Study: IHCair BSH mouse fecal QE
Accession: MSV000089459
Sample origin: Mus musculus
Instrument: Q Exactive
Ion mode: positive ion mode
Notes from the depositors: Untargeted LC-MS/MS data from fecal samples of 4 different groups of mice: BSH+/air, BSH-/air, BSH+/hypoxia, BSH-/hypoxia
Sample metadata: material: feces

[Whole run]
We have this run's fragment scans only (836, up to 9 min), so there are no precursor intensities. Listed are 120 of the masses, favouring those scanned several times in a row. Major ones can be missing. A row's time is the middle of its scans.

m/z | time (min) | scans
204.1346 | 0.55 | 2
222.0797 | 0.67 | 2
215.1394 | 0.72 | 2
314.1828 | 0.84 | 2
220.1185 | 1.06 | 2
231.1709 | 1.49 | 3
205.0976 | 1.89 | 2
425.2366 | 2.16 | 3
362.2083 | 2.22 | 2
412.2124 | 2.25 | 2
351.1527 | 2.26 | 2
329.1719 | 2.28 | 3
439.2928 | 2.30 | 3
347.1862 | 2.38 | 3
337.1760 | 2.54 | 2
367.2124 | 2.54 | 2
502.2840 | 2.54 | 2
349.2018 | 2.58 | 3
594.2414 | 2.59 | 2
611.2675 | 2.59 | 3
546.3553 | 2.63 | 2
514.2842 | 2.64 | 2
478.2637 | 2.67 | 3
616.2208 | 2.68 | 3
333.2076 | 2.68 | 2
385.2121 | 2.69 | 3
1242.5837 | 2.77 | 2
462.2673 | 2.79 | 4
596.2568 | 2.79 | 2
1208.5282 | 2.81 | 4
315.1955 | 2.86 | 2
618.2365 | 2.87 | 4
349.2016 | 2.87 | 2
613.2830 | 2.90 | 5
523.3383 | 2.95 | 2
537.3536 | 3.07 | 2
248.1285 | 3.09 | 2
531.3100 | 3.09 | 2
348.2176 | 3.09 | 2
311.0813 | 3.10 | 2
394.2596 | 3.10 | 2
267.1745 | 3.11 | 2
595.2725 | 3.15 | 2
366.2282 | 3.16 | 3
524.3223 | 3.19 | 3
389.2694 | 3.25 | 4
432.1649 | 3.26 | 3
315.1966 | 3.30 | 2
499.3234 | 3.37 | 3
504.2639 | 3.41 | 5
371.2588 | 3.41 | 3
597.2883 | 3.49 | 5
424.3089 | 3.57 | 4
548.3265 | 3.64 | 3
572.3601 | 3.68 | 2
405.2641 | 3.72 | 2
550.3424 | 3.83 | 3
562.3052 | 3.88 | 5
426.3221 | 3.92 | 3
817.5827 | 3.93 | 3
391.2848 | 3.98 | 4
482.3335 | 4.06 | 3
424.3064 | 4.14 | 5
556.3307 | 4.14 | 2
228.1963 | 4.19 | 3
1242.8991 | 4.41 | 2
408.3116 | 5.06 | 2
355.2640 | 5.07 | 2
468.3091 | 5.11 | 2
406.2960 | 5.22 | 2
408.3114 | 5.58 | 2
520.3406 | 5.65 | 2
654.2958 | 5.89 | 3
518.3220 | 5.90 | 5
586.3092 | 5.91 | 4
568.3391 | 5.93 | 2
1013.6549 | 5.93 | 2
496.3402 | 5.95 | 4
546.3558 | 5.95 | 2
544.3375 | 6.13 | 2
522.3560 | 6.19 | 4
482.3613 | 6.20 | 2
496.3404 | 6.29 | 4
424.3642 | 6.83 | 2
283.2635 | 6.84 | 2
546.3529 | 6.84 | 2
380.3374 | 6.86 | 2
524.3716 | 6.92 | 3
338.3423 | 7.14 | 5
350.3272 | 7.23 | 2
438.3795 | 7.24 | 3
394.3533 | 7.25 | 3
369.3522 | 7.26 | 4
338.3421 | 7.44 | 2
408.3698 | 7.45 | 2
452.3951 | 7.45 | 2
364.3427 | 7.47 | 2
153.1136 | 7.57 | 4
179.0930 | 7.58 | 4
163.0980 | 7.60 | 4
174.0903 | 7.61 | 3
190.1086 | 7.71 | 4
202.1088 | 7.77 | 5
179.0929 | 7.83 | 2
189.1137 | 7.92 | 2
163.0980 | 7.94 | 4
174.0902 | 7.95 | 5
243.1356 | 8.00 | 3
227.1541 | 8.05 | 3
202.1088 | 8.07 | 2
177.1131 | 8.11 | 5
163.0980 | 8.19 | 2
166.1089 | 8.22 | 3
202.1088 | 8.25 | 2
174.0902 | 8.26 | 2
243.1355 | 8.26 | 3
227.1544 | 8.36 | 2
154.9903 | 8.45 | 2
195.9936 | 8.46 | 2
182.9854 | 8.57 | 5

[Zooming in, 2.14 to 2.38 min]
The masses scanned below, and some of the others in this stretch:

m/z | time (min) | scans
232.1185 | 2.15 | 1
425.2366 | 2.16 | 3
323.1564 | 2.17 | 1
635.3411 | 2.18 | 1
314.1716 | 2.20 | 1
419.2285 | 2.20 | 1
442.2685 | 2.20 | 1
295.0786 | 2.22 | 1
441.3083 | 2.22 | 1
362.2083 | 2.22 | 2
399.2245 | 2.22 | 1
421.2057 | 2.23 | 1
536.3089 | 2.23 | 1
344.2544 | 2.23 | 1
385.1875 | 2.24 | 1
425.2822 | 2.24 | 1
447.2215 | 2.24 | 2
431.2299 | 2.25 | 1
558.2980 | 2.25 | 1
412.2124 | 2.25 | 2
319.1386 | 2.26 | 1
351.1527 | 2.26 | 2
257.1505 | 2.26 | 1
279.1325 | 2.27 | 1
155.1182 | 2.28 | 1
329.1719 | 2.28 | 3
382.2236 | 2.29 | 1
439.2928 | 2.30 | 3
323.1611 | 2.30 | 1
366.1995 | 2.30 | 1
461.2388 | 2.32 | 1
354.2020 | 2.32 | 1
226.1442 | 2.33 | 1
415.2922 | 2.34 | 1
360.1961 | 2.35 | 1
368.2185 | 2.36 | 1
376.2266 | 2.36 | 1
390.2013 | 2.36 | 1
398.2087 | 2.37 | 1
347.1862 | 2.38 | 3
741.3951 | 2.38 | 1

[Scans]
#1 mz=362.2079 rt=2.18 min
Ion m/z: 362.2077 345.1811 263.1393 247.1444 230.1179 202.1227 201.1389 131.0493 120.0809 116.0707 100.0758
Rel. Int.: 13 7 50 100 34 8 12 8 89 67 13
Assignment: Tentatively Val-Phe-Pro, CC(C)C(N)C(=O)NC(Cc1ccccc1)C(=O)N1CCCC1C(=O)O or a related isomer (C19H27N3O4, [M+H]+). Class: Carboxylic acids and derivatives.
Assigned peaks:
100.0758 C5H10NO+
116.0707 C5H10NO2+
120.0809 C8H10N+
131.0493 C9H7O+
201.1389 C13H17N2+
202.1227 C13H16NO+
230.1179 C14H16NO2+
247.1444 C14H19N2O2+
263.1393 C14H19N2O3+ (C5H9NO lost)
345.1811 C19H25N2O4+ (NH3 lost)
362.2077 C19H28N3O4+ (precursor)

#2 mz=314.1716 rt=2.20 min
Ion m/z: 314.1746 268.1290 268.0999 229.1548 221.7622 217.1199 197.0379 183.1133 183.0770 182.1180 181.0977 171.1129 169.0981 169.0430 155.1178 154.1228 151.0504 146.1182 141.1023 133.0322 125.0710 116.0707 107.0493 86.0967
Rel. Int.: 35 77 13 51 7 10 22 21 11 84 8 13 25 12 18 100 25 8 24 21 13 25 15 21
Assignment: Best ion formula, uncertain: C14H24N3O5+. This scan alone may not settle the call.
Assigned peaks:
86.0967 C5H12N+
107.0493 C7H7O+
116.0707 C5H10NO2+
125.0710 C6H9N2O+
141.1023 C7H13N2O+
146.1182 C7H16NO2+
151.0504 C7H7N2O2+
154.1228 C9H16NO+
155.1178 C8H15N2O+
169.0981 C8H13N2O2+
171.1129 C8H15N2O2+
181.0977 C9H13N2O2+
182.1180 C10H16NO2+
183.0770 C8H11N2O3+
183.1133 C9H15N2O2+
229.1548 C11H21N2O3+ (C3H3NO2 lost)
268.1290 C12H18N3O4+ (C2H6O lost)
314.1746 C14H24N3O5+ (precursor)

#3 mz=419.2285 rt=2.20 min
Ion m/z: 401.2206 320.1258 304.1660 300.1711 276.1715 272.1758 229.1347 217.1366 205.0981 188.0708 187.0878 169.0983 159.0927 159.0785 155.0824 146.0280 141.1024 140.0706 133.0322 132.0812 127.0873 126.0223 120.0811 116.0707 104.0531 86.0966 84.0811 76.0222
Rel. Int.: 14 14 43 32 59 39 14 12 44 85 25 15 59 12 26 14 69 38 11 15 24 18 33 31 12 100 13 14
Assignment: Best ion formula, uncertain: C21H31N4O5+.
Structure candidates for C21H30N4O5 [M+H]+, most likely first:
0.07 CC(C)CC(N)C(=O)NC(C(=O)NC(Cc1c[nH]c2ccccc12)C(=O)O)C(C)O
0.05 CC(C)CC(N)C(=O)NC(Cc1c[nH]c2ccccc12)C(=O)NC(C(=O)O)C(C)O
0.88 none of these
Assigned peaks:
84.0811 C5H10N+
86.0966 C5H12N+
116.0707 C5H10NO2+
120.0811 C8H10N+
127.0873 C6H11N2O+
132.0812 C9H10N+
140.0706 C7H10NO2+
141.1024 C7H13N2O+
155.0824 C7H11N2O2+
159.0785 C9H9N3+•
159.0927 C10H11N2+
169.0983 C8H13N2O2+
187.0878 C11H11N2O+
188.0708 C11H10NO2+
205.0981 C11H13N2O2+
229.1347 C14H17N2O+
272.1758 C16H22N3O+
276.1715 C15H22N3O2+
300.1711 C17H22N3O2+
304.1660 C16H22N3O3+
320.1258 C15H18N3O5+ (C6H13N lost)
401.2206 C21H29N4O4+ (H2O lost)

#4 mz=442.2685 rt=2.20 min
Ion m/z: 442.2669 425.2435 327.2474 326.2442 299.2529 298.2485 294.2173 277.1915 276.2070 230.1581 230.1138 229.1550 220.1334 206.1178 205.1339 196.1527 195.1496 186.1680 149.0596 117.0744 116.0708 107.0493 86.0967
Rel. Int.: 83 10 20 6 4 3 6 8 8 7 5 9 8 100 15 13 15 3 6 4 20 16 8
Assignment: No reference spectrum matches. Ranked ion formulas (unconfirmed): C25H36N3O4+ 0.33; C23H37N3NaO4+ 0.15. Fragments with one fitting formula: 116.0708 C5H10NO2+, 107.0493 C7H7O+, 86.0967 C5H12N+.

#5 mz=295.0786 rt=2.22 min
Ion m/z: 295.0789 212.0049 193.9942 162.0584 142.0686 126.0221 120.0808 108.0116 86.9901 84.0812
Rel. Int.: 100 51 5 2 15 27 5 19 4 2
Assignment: C10H19N2O4S2+; most likely C10H18N2O4S2 as [M+H]+. No structure assigned. Class: Carboxylic acids and derivatives.
Structure candidates for C10H18N2O4S2 [M+H]+, most likely first:
0.48 CCC(C)C1=NC(C(=O)NCCS(=O)(=O)O)CS1
0.52 none of these
Assigned peaks:
84.0812 C5H10N+
86.9901 C3H3OS+
108.0116 C2H6NO2S+
120.0808 C8H10N+
126.0221 C2H8NO3S+
142.0686 C7H12NS+
162.0584 C6H12NO2S+
193.9942 C5H8NO3S2+
212.0049 C5H10NO4S2+ (C5H9N lost)
295.0789 C10H19N2O4S2+ (precursor)

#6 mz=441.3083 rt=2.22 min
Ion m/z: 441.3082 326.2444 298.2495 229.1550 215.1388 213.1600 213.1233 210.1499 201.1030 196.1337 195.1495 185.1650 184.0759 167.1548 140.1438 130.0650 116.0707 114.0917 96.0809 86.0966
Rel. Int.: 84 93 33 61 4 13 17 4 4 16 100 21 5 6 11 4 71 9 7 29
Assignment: C22H41N4O5+; most likely C22H40N4O5 as [M+H]+. No structure assigned.
Assigned peaks:
86.0966 C5H12N+
96.0809 C6H10N+
114.0917 C6H12NO+
116.0707 C5H10NO2+
140.1438 C9H18N+
167.1548 C10H19N2+
184.0759 C12H10NO+
185.1650 C10H21N2O+
195.1495 C11H19N2O+
196.1337 C11H18NO2+
210.1499 C12H20NO2+
213.1233 C10H17N2O3+
213.1600 C11H21N2O2+
215.1388 C10H19N2O3+
229.1550 C11H21N2O3+
298.2495 C16H32N3O2+
326.2444 C17H32N3O3+
441.3082 C22H41N4O5+ (precursor)

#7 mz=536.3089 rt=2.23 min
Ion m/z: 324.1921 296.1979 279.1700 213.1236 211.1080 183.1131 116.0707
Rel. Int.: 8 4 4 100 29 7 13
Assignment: Best ion formula, uncertain: C26H42N5O7+. Another ion of the same compound would help confirm this.
Assigned peaks:
116.0707 C5H10NO2+
183.1131 C9H15N2O2+
211.1080 C10H15N2O3+
213.1236 C10H17N2O3+
296.1979 C15H26N3O3+
324.1921 C16H26N3O4+

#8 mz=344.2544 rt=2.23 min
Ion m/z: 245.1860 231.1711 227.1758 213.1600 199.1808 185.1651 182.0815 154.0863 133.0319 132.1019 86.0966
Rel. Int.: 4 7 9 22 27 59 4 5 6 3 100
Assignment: Tentatively Val-Leu-Ile, CCC(C)C(NC(=O)C(CC(C)C)NC(=O)C(N)C(C)C)C(=O)O or a related isomer (C17H33N3O4, [M+H]+). Class: Polypeptides.
Assigned peaks:
86.0966 C5H12N+
154.0863 C8H12NO2+
182.0815 C9H12NO3+
185.1651 C10H21N2O+
199.1808 C11H23N2O+
213.1600 C11H21N2O2+
227.1758 C12H23N2O2+
231.1711 C11H23N2O3+

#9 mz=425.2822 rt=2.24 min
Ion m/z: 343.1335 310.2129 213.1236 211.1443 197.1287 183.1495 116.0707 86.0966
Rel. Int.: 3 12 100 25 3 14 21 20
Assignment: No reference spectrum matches. Ranked ion formulas (unconfirmed): C26H37N2O3+ 0.17. Fragments with one fitting formula: 116.0707 C5H10NO2+, 86.0966 C5H12N+. Possible markers: 86.0966 (leucine or isoleucine immonium).

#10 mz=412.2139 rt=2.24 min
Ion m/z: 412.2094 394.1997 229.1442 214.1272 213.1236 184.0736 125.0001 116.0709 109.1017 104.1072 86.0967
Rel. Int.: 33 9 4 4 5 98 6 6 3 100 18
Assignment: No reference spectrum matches. Formula: undetermined. Fragments with one fitting formula: 116.0709 C5H10NO2+, 104.1072 C5H14NO+, 86.0967 C5H12N+. Possible markers: 104.1072 (choline).

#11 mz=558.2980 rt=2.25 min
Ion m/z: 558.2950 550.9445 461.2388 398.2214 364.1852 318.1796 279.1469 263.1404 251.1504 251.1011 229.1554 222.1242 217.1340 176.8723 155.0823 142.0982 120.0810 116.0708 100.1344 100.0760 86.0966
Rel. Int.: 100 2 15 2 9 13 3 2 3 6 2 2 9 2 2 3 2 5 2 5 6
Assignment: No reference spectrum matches. Ranked ion formulas (unconfirmed): C23H49N3O8PS+ 0.10. Fragments with one fitting formula: 120.0810 C8H10N+, 116.0708 C5H10NO2+, 100.0760 C5H10NO+, 86.0966 C5H12N+. Possible markers: 86.0966 (leucine or isoleucine immonium).

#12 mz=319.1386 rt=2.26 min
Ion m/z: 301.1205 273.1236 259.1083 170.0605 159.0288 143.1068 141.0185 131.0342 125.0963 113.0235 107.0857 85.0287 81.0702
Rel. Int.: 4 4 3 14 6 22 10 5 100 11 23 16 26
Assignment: The ion is C14H23O8+. This scan alone may not settle the call.
Assigned peaks:
81.0702 C6H9+
85.0287 C4H5O2+
107.0857 C8H11+
113.0235 C5H5O3+
125.0963 C8H13O+
131.0342 C5H7O4+
141.0185 C6H5O4+
143.1068 C8H15O2+
159.0288 C6H7O5+

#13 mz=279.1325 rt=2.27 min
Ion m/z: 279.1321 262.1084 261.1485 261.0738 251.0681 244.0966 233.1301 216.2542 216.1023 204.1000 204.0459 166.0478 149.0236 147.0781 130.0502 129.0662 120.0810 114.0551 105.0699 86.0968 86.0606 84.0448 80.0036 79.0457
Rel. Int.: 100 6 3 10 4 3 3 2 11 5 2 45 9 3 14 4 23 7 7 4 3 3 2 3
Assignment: C12H20N2NaO4+; most likely C12H20N2O4 as [M+Na]+. No structure assigned. Class: Carboxylic acids and derivatives. Another ion of the same compound would help confirm this.
Assigned peaks:
84.0448 C4H6NO+
86.0606 C4H8NO+
86.0968 C5H12N+
105.0699 C8H9+
114.0551 C5H8NO2+
120.0810 C8H10N+
129.0662 C5H9N2O2+
130.0502 C5H8NO3+
147.0781 C8H12NaO+
149.0236 C8H5O3+
166.0478 C6H9NNaO3+
204.1000 C10H15NNaO2+ (C2H5NO2 lost)
279.1321 C12H20N2NaO4+ (precursor)

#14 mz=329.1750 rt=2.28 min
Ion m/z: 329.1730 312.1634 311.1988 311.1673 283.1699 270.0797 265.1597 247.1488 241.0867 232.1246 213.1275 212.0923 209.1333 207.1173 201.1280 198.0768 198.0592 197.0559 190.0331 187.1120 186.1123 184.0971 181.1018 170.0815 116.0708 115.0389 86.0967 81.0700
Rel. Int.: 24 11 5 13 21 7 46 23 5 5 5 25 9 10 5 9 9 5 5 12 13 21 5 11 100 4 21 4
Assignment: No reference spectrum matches. Formula: undetermined. Neutral losses: CH2O2 to 283.1699, CH2O2 + H2O to 265.1597. Fragments with one fitting formula: 116.0708 C5H10NO2+, 86.0967 C5H12N+. Possible markers: 86.0967 (leucine or isoleucine immonium).

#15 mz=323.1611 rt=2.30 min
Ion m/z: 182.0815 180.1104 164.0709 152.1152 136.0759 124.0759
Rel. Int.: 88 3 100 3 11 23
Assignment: Best ion formula, uncertain: C16H23N2O5+.
Assigned peaks:
124.0759 C7H10NO+
136.0759 C8H10NO+
164.0709 C9H10NO2+
182.0815 C9H12NO3+

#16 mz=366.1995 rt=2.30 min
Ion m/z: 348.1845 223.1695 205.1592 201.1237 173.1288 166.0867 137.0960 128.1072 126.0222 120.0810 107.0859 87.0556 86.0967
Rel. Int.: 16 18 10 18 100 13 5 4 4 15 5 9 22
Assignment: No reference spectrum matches. Formula: undetermined. Fragments with one fitting formula: 173.1288 C8H17N2O2+, 120.0810 C8H10N+, 87.0556 C3H7N2O+, 86.0967 C5H12N+. Possible markers: 120.0810 (phenylalanine immonium), 86.0967 (leucine or isoleucine immonium).

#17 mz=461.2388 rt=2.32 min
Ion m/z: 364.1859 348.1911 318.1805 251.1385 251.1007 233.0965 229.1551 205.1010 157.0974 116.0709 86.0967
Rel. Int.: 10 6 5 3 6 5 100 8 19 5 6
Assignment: C21H34N4NaO6+; most likely C21H34N4O6 as [M+Na]+. No structure assigned.
Assigned peaks:
86.0967 C5H12N+
116.0709 C5H10NO2+
157.0974 C7H13N2O2+
205.1010 C16H13+
229.1551 C11H21N2O3+
233.0965 C17H13O+
251.1007 C10H16N2NaO4+

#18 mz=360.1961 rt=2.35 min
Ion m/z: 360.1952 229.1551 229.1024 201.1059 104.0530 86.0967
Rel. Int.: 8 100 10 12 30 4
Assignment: Tentatively Met-Pro-Ile, CCC(C)C(NC(=O)C1CCCN1C(=O)C(N)CCSC)C(=O)O or a related isomer (C16H29N3O4S, [M+H]+).
Structure candidates for C16H29N3O4S [M+H]+, most likely first:
0.22 Met-Pro-Ile, CCC(C)C(NC(=O)C1CCCN1C(=O)C(N)CCSC)C(=O)O
0.17 Met-Pro-Leu, CSCCC(N)C(=O)N1CCCC1C(=O)NC(CC(C)C)C(=O)O
0.61 none of these
Assigned peaks:
86.0967 C5H12N+
104.0530 C4H10NS+
201.1059 C9H17N2OS+
229.1551 C11H21N2O3+
360.1952 C16H30N3O4S+ (precursor)

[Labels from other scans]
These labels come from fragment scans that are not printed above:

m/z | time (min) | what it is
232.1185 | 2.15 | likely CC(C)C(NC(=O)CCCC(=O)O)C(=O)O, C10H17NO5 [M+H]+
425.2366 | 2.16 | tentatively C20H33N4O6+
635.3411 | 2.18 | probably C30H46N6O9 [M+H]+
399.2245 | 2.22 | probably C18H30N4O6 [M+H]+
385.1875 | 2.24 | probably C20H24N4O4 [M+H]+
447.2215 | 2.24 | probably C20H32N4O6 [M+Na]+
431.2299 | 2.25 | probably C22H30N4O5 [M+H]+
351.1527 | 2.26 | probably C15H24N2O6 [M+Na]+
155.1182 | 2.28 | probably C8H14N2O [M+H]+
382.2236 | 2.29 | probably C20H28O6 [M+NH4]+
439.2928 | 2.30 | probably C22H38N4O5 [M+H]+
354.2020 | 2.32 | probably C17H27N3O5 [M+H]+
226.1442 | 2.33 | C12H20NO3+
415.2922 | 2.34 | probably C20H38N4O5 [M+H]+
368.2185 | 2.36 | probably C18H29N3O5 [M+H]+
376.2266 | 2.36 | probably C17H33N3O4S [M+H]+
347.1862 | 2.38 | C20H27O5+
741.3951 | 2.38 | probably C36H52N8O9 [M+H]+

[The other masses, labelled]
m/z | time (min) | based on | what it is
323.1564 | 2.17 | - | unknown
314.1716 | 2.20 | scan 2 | tentatively C14H24N3O5+
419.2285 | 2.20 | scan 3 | tentatively C21H31N4O5+
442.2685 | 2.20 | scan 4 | unknown
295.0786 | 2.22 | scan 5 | probably C10H18N2O4S2 [M+H]+
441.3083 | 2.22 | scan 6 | probably C22H40N4O5 [M+H]+
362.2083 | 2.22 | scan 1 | tentatively Val-Phe-Pro or an isomer, C19H27N3O4 [M+H]+
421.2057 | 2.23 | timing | probably [M+Na]+ of the molecule that gives 399.2245 (C18H30N4O6)
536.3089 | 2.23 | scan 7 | tentatively C26H42N5O7+
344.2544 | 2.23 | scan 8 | tentatively Val-Leu-Ile or an isomer, C17H33N3O4 [M+H]+
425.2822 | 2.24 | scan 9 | unknown
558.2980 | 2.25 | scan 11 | unknown
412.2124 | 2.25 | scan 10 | unknown
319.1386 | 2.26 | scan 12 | probably C14H23O8+
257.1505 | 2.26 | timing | probably [M+H]+ of the molecule that gives 279.1325 (C12H20N2O4)
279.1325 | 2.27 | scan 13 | probably C12H20N2O4 [M+Na]+
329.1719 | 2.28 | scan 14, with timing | probably [M+H]+ of the molecule that gives 351.1527 (C15H24N2O6)
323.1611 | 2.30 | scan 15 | tentatively C16H23N2O5+
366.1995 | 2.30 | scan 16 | unknown
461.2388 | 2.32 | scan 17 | probably C21H34N4O6 [M+Na]+
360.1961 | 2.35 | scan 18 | tentatively Met-Pro-Ile or an isomer, C16H29N3O4S [M+H]+
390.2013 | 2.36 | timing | probably [M+Na]+ of the molecule that gives 368.2185 (C18H29N3O5)
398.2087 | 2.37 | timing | probably [M+Na]+ of the molecule that gives 376.2266 (C17H33N3O4S)

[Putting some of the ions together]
- At 2.22 min, 2 masses probably come from one molecule, C18H30N4O6: 399.2245 [M+H]+ and 421.2057 [M+Na]+.
- At 2.26 min, 2 masses probably come from one molecule, C15H24N2O6: 351.1527 [M+Na]+ and 329.1719 [M+H]+.
- At 2.27 min, 2 masses probably come from one molecule, C12H20N2O4: 279.1325 [M+Na]+ and 257.1505 [M+H]+.
- At 2.36 min, 2 masses probably come from one molecule, C18H29N3O5: 368.2185 [M+H]+ and 390.2013 [M+Na]+.
- At 2.36 min, 2 masses probably come from one molecule, C17H33N3O4S: 376.2266 [M+H]+ and 398.2087 [M+Na]+.